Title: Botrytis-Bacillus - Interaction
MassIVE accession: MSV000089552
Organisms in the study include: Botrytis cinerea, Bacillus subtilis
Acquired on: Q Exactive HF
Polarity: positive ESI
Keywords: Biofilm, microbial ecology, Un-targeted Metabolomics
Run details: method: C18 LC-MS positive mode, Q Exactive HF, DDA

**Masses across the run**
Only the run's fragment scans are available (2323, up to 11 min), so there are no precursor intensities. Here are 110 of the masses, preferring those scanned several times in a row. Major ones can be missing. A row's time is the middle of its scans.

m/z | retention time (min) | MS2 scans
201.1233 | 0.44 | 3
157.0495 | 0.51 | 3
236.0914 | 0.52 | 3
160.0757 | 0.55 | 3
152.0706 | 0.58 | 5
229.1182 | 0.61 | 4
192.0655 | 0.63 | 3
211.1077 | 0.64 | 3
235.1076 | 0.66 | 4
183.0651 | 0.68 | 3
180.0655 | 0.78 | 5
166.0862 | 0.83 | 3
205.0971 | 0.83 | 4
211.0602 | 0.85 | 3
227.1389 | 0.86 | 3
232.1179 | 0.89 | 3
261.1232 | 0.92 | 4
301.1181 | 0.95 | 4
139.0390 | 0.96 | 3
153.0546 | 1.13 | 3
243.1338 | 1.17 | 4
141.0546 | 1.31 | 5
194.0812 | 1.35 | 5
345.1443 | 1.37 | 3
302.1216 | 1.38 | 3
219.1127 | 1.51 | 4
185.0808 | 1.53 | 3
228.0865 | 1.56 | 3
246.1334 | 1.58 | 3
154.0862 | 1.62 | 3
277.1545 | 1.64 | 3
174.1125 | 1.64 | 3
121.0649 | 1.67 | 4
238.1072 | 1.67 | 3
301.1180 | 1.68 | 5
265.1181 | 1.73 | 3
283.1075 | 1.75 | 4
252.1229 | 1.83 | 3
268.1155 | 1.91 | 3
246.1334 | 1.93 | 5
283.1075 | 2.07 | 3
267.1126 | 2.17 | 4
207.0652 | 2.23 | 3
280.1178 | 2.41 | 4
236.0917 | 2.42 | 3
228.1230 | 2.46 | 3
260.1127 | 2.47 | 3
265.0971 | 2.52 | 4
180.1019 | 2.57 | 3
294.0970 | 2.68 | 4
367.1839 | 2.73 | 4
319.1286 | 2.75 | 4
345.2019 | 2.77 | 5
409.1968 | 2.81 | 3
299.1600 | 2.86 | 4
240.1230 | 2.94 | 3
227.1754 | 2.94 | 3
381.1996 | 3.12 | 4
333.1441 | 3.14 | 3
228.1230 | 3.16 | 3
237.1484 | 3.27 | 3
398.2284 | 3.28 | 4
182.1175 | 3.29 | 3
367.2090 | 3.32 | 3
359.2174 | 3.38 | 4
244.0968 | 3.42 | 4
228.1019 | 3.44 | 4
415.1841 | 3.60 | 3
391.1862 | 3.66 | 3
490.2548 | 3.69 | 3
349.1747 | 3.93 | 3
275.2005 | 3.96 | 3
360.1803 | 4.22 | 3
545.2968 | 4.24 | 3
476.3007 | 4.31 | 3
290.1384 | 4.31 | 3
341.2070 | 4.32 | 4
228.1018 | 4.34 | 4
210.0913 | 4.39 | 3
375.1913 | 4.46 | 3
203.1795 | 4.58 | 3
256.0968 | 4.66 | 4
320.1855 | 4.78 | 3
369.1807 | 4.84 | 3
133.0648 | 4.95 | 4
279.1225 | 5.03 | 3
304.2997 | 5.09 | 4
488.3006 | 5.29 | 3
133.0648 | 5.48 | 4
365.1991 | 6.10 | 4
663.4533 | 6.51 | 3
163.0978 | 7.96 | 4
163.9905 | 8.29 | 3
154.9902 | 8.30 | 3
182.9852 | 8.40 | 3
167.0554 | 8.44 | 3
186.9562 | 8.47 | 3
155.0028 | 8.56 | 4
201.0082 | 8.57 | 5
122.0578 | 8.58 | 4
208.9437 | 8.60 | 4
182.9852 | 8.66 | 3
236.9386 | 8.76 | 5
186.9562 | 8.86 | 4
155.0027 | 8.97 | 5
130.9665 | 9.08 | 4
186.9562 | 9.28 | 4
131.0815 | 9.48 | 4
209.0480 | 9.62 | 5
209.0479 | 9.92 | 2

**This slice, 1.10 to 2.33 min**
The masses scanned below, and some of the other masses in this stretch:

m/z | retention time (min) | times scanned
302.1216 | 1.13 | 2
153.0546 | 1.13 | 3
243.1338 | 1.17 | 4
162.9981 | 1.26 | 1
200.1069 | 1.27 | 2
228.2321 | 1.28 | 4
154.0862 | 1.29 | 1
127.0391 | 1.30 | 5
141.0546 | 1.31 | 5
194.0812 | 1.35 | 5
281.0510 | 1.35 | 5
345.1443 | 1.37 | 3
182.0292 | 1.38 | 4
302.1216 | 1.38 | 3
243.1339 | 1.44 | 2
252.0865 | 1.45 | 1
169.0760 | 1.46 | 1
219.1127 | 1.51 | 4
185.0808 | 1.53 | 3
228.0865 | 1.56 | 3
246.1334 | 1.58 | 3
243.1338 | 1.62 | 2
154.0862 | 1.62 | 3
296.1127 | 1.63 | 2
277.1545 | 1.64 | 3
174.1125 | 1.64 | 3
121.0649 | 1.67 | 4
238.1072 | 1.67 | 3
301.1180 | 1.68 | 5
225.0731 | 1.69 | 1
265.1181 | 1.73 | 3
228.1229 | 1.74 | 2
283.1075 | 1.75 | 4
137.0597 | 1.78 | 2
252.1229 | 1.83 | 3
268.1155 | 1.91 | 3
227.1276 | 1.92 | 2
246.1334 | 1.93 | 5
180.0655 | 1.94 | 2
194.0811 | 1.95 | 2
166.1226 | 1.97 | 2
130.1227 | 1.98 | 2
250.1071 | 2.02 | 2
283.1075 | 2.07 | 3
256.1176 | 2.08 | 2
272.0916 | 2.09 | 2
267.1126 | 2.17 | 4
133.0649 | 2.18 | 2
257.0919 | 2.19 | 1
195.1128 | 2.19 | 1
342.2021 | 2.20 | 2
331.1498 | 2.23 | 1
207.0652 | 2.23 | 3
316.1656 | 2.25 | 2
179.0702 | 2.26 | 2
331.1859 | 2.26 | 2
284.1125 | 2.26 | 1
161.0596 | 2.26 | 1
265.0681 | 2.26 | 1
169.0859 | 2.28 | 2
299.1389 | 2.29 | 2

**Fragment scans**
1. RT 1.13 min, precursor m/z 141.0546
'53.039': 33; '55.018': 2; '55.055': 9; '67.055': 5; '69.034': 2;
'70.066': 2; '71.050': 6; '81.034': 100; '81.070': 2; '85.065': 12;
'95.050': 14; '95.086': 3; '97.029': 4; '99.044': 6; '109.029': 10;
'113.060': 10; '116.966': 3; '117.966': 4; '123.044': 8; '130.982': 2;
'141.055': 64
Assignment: C7H9O3+; most likely C7H8O3 as [M+H]+. No structure assigned. Confidence 0.73.
Fragment ions: 53.039 = C4H5+ (loss of C3H4O3) | 55.055 = C4H7+ (loss of C3H2O3) | 67.055 = C5H7+ (loss of C2H2O3) | 71.050 = C4H7O+ (loss of C3H2O2) | 81.034 = C5H5O+ (loss of C2H4O2) | 85.065 = C5H9O+ (loss of C2O2) | 95.050 = C6H7O+ (loss of CH2O2) | 97.029 = C5H5O2+ (loss of C2H4O) | 99.044 = C5H7O2+ (loss of C2H2O) | 109.029 = C6H5O2+ (loss of CH4O) | 113.060 = C6H9O2+ (loss of CO) | 123.044 = C7H7O2+ (loss of H2O) | 141.055 = precursor
Possible structures for C7H8O3 [M+H]+ (probability): COCc1ccc(C=O)o1 (0.15) | 4-methoxycyclohex-4-ene-1,2-dione, COC1=CCC(=O)C(=O)C1 (0.04) | 4-methoxycyclohex-4-ene-1,3-dione, COC1=CCC(=O)CC1=O (0.03) | something else (0.78)

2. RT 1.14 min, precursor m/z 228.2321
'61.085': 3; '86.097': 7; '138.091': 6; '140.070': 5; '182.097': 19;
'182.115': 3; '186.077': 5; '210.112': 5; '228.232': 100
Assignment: Best ion formula, uncertain: C14H30NO+. This scan alone may not settle the call.

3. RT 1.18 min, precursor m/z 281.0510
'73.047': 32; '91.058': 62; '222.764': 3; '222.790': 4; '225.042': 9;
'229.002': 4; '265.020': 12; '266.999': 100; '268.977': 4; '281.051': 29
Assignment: Reads as siloxane background ion. Confidence 0.95.

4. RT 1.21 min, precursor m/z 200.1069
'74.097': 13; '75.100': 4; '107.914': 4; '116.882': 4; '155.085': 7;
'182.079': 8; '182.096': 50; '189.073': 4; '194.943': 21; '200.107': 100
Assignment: C13H14NO+; most likely C13H13NO as [M+H]+. No structure assigned. Confidence 0.85.
Fragment ions: 182.096 = C13H12N+ (loss of H2O) | 200.107 = precursor
Possible structures for C13H13NO [M+H]+ (probability): 4-methyl-1,6,7,8-tetrahydrocyclopenta[g]quinolin-2-one, Cc1cc(=O)[nH]c2cc3c(cc12)CCC3 (0.12) | [6-(4-methylphenyl)-2-pyridinyl]methanol, Cc1ccc(-c2cccc(CO)n2)cc1 (0.04) | [6-(2-methylphenyl)-2-pyridinyl]methanol, Cc1ccccc1-c1cccc(CO)n1 (0.03) | something else (0.81)

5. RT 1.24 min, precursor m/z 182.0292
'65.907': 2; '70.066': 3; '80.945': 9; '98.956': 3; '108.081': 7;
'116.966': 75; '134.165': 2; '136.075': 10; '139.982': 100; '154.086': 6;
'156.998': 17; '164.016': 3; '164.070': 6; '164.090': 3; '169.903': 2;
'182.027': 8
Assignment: Reads as inorganic or metal-containing ion. Confidence 0.80.

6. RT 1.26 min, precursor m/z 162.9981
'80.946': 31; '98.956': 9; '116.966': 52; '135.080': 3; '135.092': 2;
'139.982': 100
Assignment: Reads as inorganic or metal-containing ion. Confidence 0.80.

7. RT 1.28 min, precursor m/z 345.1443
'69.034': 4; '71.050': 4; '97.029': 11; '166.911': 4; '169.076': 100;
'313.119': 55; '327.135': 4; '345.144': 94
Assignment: C18H21N2O5+; most likely C18H20N2O5 as [M+H]+. No structure assigned. Confidence 0.88.
Fragment ions: 69.034 = C4H5O+ | 97.029 = C5H5O2+ | 169.076 = C11H9N2+ | 313.119 = C17H17N2O4+ (loss of CH4O) | 327.135 = C18H19N2O4+ (loss of H2O) | 345.144 = precursor

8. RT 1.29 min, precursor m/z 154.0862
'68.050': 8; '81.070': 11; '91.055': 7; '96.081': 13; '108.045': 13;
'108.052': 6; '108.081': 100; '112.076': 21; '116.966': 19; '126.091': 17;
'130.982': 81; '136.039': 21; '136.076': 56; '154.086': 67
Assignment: C8H12NO2+; most likely C8H11NO2 as [M+H]+. No structure assigned. Confidence 0.94.
Fragment ions: 68.050 = C4H6N+ (loss of C4H6O2) | 81.070 = C6H9+ (loss of C2H3NO2) | 91.055 = C7H7+ (loss of CH5NO2) | 96.081 = C6H10N+ (loss of C2H2O2) | 108.045 = C6H6NO+ (loss of C2H6O) | 108.081 = C7H10N+ (loss of CH2O2) | 112.076 = C6H10NO+ (loss of C2H2O) | 126.091 = C7H12NO+ (loss of CO) | 136.076 = C8H10NO+ (loss of H2O) | 154.086 = precursor
Possible structures for C8H11NO2 [M+H]+ (probability): CCn1cccc1C(=O)CO (in silico) (0.16) | something else (0.84)

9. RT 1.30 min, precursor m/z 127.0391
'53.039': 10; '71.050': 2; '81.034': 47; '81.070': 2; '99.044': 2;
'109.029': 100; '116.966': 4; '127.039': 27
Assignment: Composition C6H7O3+; not identified further. Confidence 1.00.
Fragment ions: 53.039 = C4H5+ (loss of C2H2O3) | 81.034 = C5H5O+ (loss of CH2O2) | 109.029 = C6H5O2+ (loss of H2O) | 127.039 = precursor

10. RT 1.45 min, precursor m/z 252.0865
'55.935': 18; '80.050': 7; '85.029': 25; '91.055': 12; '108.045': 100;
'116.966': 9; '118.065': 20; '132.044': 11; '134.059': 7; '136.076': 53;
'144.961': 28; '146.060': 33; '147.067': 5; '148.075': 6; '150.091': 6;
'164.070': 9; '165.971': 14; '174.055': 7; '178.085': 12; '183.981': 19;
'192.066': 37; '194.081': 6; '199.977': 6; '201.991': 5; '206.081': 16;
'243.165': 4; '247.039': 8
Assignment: C12H14NO5+; most likely C12H13NO5 as [M+H]+. No structure assigned. Confidence 0.81.
Fragment ions: 80.050 = C5H6N+ | 85.029 = C4H5O2+ | 91.055 = C7H7+ | 108.045 = C6H6NO+ | 118.065 = C8H8N+ | 132.044 = C8H6NO+ | 136.076 = C8H10NO+ | 146.060 = C9H8NO+ | 150.091 = C9H12NO+ | 164.070 = C9H10NO2+ (loss of C3H4O3) | 174.055 = C10H8NO2+ (loss of C2H6O3) | 192.066 = C10H10NO3+ (loss of C2H4O2) | 194.081 = C10H12NO3+ (loss of C2H2O2) | 206.081 = C11H12NO3+ (loss of CH2O2)

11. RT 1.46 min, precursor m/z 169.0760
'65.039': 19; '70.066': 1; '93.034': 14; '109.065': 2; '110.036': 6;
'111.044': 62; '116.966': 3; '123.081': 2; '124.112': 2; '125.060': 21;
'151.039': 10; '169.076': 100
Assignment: Low-mass fragments fit 65.039 C5H5+. No formula scored well. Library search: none.

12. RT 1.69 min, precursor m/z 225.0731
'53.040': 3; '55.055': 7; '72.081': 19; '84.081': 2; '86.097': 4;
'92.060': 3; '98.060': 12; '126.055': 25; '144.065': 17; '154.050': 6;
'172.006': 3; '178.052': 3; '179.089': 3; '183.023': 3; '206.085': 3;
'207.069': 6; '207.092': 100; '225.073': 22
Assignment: Best ion formula, uncertain: C9H14NaO5+. This ion alone may not settle the call. Some main peaks are unassigned, so the spectrum may be mixed.

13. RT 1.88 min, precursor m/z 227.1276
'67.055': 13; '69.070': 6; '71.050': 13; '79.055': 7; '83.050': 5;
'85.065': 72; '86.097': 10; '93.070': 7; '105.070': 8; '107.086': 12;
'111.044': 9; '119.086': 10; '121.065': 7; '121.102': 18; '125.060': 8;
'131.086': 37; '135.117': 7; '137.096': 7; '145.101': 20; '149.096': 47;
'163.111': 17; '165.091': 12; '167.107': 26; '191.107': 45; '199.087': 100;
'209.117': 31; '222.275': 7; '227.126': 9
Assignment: Likely 12-hydroxyjasmonic acid, O=C(O)CC1CCC(=O)C1CC=CCCO (C12H18O4, [M+H]+). Confidence 0.85.
Fragment ions: 67.055 = C5H7+ | 69.070 = C5H9+ | 71.050 = C4H7O+ from *C=CCCO | 79.055 = C6H7+ | 83.050 = C5H7O+ | 85.065 = C5H9O+ from *CC=CCCO | 93.070 = C7H9+ | 105.070 = C8H9+ | 107.086 = C8H11+ | 111.044 = C6H7O2+ | 119.086 = C9H11+ | 121.065 = C8H9O+ | 121.102 = C9H13+ | 125.060 = C7H9O2+ | 131.086 = C10H11+ | 135.117 = C10H15+ (loss of C2H4O4) | 137.096 = C9H13O+ (loss of C3H6O3) | 145.101 = C11H13+ | 149.096 = C10H13O+ (loss of C2H6O3) | 163.111 = C11H15O+ (loss of CH2O2 + H2O) | 165.091 = C10H13O2+ (loss of C2H6O2) | 167.107 = C10H15O2+ from *C1CCC(=O)C1CC=CCCO | 191.107 = C12H15O2+ (loss of 2 H2O) | 209.117 = C12H17O3+ (loss of H2O) | 227.126 = precursor
Possible structures for C12H18O4 [M+H]+ (probability): 12-hydroxyjasmonic acid, O=C(O)CC1CCC(=O)C1CC=CCCO (0.85) | 5-[2-(5-acetyloxolan-2-yl)ethyl]oxolan-2-one, CC(=O)C1CCC(CCC2CCC(=O)O2)O1 (0.03) | something else (0.12)

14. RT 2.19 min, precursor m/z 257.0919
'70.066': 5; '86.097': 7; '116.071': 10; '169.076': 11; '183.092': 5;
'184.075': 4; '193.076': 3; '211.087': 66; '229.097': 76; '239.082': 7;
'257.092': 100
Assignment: Composition C14H13N2O3+; not identified further. Confidence 1.00.
Fragment ions: 70.066 = C4H8N+ | 169.076 = C11H9N2+ (loss of C3H4O3) | 183.092 = C12H11N2+ (loss of C2H2O3) | 184.075 = C12H10NO+ (loss of C2H3NO2) | 211.087 = C13H11N2O+ (loss of CH2O2) | 229.097 = C13H13N2O2+ (loss of CO) | 239.082 = C14H11N2O2+ (loss of H2O) | 257.092 = precursor

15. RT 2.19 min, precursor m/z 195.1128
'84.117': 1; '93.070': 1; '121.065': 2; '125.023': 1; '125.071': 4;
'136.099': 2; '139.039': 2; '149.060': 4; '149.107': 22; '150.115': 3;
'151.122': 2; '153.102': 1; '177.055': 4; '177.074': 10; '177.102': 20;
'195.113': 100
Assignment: Composition C10H15N2O2+; not identified further. Confidence 1.00.
Fragment ions: 121.065 = C8H9O+ (loss of C2H6N2O) | 125.071 = C6H9N2O+ (loss of C4H6O) | 149.060 = C9H9O2+ (loss of CH6N2) | 149.107 = C9H13N2+ (loss of CH2O2) | 150.115 = C9H14N2+• | 153.102 = C8H13N2O+ (loss of C2H2O) | 177.102 = C10H13N2O+ (loss of H2O) | 195.113 = precursor

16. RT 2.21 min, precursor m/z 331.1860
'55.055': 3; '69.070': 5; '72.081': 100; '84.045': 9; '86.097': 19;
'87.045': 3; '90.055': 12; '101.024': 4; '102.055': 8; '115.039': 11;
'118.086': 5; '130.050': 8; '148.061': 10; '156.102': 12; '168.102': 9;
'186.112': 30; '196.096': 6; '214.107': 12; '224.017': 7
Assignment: C15H27N2O6+; most likely C15H26N2O6 as [M+H]+. No structure assigned. Confidence 0.98.
Fragment ions: 69.070 = C5H9+ | 72.081 = C4H10N+ | 84.045 = C4H6NO+ | 86.097 = C5H12N+ | 90.055 = C3H8NO2+ | 102.055 = C4H8NO2+ | 115.039 = C5H7O3+ | 118.086 = C5H12NO2+ | 130.050 = C5H8NO3+ | 148.061 = C5H10NO4+ | 156.102 = C8H14NO2+ | 168.102 = C9H14NO2+ | 186.112 = C9H16NO3+

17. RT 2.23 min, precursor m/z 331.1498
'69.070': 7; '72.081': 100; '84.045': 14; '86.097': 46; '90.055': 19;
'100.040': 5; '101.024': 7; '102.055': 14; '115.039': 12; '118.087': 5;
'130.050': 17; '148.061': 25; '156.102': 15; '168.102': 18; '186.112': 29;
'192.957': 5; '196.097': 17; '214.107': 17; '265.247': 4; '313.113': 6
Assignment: C14H23N2O7+; most likely C14H22N2O7 as [M+H]+. No structure assigned. Confidence 0.99. Class: Carboxylic acids and derivatives.
Fragment ions: 69.070 = C5H9+ | 72.081 = C4H10N+ | 84.045 = C4H6NO+ | 86.097 = C5H12N+ | 90.055 = C3H8NO2+ | 100.040 = C4H6NO2+ | 101.024 = C4H5O3+ | 102.055 = C4H8NO2+ | 115.039 = C5H7O3+ | 118.087 = C5H12NO2+ | 130.050 = C5H8NO3+ | 148.061 = C5H10NO4+ | 156.102 = C8H14NO2+ | 168.102 = C9H14NO2+ | 186.112 = C9H16NO3+ | 196.097 = C10H14NO3+ | 214.107 = C10H16NO4+

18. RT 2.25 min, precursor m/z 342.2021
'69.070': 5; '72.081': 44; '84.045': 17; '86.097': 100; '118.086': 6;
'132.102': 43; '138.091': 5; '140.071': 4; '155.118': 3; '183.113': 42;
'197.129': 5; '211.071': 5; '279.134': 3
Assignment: C16H28N3O5+; most likely C16H27N3O5 as [M+H]+. No structure assigned. Confidence 0.82. Class: Carboxylic acids and derivatives.
Fragment ions: 69.070 = C5H9+ | 72.081 = C4H10N+ | 84.045 = C4H6NO+ | 86.097 = C5H12N+ | 118.086 = C5H12NO2+ | 132.102 = C6H14NO2+ | 138.091 = C8H12NO+ | 183.113 = C9H15N2O2+ | 197.129 = C10H17N2O2+ | 211.071 = C9H11N2O4+
Possible structures for C16H27N3O5 [M+H]+ (probability): CC(C)CC(NC(=O)C(NC(=O)C1CCC(=O)N1)C(C)C)C(=O)O (in silico) (0.09) | CCC(C)C(NC(=O)C(NC(=O)C1CCC(=O)N1)C(C)C)C(=O)O (in silico) (0.04) | something else (0.87)

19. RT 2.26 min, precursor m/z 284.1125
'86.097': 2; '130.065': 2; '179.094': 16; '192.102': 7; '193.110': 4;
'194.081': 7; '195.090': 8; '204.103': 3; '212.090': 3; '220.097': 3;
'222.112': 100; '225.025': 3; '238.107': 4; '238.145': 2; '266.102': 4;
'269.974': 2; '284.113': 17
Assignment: Composition C13H18NO6+; not identified further. Confidence 1.00.
Fragment ions: 179.094 = C10H13NO2+• | 192.102 = C11H14NO2+ (loss of C2H4O4) | 194.081 = C10H12NO3+ (loss of C3H6O3) | 222.112 = C12H16NO3+ (loss of CH2O3) | 284.113 = precursor

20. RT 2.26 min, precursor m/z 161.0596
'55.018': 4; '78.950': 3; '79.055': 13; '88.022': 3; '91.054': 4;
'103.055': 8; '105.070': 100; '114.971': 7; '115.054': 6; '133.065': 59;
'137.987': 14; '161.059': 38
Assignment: Composition C10H9O2+; not identified further. Confidence 1.00.
Fragment ions: 55.018 = C3H3O+ | 79.055 = C6H7+ (loss of C4H2O2) | 91.054 = C7H7+ (loss of C3H2O2) | 103.055 = C8H7+ (loss of C2H2O2) | 105.070 = C8H9+ (loss of C2O2) | 115.054 = C9H7+ (loss of CH2O2) | 133.065 = C9H9O+ (loss of CO) | 161.059 = precursor

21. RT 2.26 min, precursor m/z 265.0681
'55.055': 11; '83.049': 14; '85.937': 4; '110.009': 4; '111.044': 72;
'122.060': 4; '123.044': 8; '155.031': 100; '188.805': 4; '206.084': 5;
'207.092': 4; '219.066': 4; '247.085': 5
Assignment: Best ion formula, uncertain: C11H14NaO6+. This ion alone may not settle the call. Confidence 0.83.
Fragment ions: 55.055 = C4H7+ | 83.049 = C5H7O+ | 111.044 = C6H7O2+ | 123.044 = C7H7O2+ | 155.031 = C5H8NaO4+

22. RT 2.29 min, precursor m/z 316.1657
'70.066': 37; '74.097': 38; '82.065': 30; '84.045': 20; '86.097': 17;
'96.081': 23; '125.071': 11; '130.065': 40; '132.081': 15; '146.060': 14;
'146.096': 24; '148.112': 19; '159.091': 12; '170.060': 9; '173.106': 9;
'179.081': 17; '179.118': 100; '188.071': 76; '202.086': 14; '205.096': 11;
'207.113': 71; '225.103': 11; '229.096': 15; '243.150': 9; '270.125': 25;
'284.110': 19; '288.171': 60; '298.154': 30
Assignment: C17H22N3O3+; most likely C17H21N3O3 as [M+H]+. No structure assigned. Confidence 0.73.
Fragment ions: 70.066 = C4H8N+ | 74.097 = C4H12N+ | 82.065 = C5H8N+ | 84.045 = C4H6NO+ | 86.097 = C5H12N+ | 96.081 = C6H10N+ | 125.071 = C6H9N2O+ | 130.065 = C9H8N+ | 132.081 = C9H10N+ | 146.060 = C9H8NO+ | 146.096 = C10H12N+ | 148.112 = C10H14N+ | 159.091 = C10H11N2+ | 170.060 = C11H8NO+ | 179.081 = C9H11N2O2+ | 179.118 = C10H15N2O+ | 188.071 = C11H10NO2+ | 202.086 = C12H12NO2+ | 207.113 = C11H15N2O2+ | 225.103 = C14H13N2O+ (loss of C3H9NO2) | 243.150 = C15H19N2O+ (loss of C2H3NO2) | 288.171 = C16H22N3O2+ (loss of CO)

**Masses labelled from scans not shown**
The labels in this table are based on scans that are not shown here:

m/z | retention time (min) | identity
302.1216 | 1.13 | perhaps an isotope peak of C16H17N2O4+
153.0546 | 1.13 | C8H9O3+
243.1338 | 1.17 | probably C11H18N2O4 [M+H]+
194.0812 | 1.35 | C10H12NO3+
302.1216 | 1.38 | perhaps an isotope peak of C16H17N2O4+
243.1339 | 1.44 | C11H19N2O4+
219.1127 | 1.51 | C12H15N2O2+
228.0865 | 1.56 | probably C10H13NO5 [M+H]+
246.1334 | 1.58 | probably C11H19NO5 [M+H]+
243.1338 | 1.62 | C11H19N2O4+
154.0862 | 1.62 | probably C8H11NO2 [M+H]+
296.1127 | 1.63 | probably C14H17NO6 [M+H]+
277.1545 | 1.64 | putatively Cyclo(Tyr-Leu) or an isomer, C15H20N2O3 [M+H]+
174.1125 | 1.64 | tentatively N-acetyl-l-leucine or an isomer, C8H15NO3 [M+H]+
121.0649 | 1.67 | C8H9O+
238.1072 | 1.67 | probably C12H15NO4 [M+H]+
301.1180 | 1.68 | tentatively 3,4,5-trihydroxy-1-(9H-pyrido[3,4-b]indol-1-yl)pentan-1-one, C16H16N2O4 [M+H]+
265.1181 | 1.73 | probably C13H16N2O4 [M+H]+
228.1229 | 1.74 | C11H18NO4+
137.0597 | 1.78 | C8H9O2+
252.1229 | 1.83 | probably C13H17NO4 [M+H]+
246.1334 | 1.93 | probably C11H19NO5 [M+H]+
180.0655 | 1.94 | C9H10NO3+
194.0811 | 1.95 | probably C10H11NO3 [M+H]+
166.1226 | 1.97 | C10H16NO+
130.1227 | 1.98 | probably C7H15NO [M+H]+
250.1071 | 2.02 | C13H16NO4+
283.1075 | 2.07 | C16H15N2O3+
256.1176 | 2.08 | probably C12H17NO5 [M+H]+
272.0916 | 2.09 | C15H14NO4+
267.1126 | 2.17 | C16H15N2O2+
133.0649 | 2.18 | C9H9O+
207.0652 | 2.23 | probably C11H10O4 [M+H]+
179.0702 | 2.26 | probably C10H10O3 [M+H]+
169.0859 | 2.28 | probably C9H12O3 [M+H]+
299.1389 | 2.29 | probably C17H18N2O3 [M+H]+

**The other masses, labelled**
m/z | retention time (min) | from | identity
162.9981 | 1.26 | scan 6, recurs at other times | probably an inorganic or metal-containing ion (perhaps background, or a peak's tail)
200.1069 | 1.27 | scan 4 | probably C13H13NO [M+H]+
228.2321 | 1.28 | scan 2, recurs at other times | tentatively C14H30NO+ (perhaps background, or a peak's tail)
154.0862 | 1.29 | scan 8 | probably C8H11NO2 [M+H]+
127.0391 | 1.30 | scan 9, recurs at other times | C6H7O3+ (perhaps background, or a peak's tail)
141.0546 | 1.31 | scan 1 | probably C7H8O3 [M+H]+
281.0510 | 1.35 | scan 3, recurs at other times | probably a siloxane background ion (perhaps background, or a peak's tail)
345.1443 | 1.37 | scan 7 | probably C18H20N2O5 [M+H]+
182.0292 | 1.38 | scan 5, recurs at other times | probably an inorganic or metal-containing ion (perhaps background, or a peak's tail)
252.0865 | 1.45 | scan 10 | probably C12H13NO5 [M+H]+
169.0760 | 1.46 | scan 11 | unassigned
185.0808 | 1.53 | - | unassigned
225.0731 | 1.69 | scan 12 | tentatively C9H14NaO5+ (the spectrum may be mixed)
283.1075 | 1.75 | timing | probably [M+H-H2O]+ of the molecule that gives 301.1180 (C16H16N2O4)
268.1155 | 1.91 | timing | probably [M+Na]+ of the molecule that gives 246.1334 (C11H19NO5)
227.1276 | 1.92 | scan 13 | likely 12-hydroxyjasmonic acid, C12H18O4 [M+H]+
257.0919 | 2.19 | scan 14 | C14H13N2O3+
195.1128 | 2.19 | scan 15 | C10H15N2O2+
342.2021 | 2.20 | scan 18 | probably C16H27N3O5 [M+H]+
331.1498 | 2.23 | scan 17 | probably C14H22N2O7 [M+H]+
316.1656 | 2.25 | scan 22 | probably C17H21N3O3 [M+H]+
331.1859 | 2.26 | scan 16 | probably C15H26N2O6 [M+H]+
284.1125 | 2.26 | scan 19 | C13H18NO6+
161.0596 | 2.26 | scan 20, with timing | probably [M+H-H2O]+ of the molecule that gives 179.0702 (C10H10O3)
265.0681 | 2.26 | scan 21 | tentatively C11H14NaO6+

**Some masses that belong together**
- At 1.68 min, 2 masses probably come from one molecule, tentatively 3,4,5-trihydroxy-1-(9H-pyrido[3,4-b]indol-1-yl)pentan-1-one (C16H16N2O4): 301.1180 [M+H]+ and 283.1075 [M+H-H2O]+.
- At 1.93 min, 2 masses probably come from one molecule, C11H19NO5: 246.1334 [M+H]+ and 268.1155 [M+Na]+.
- At 2.26 min, 2 masses probably come from one molecule, C10H10O3: 179.0702 [M+H]+ and 161.0596 [M+H-H2O]+.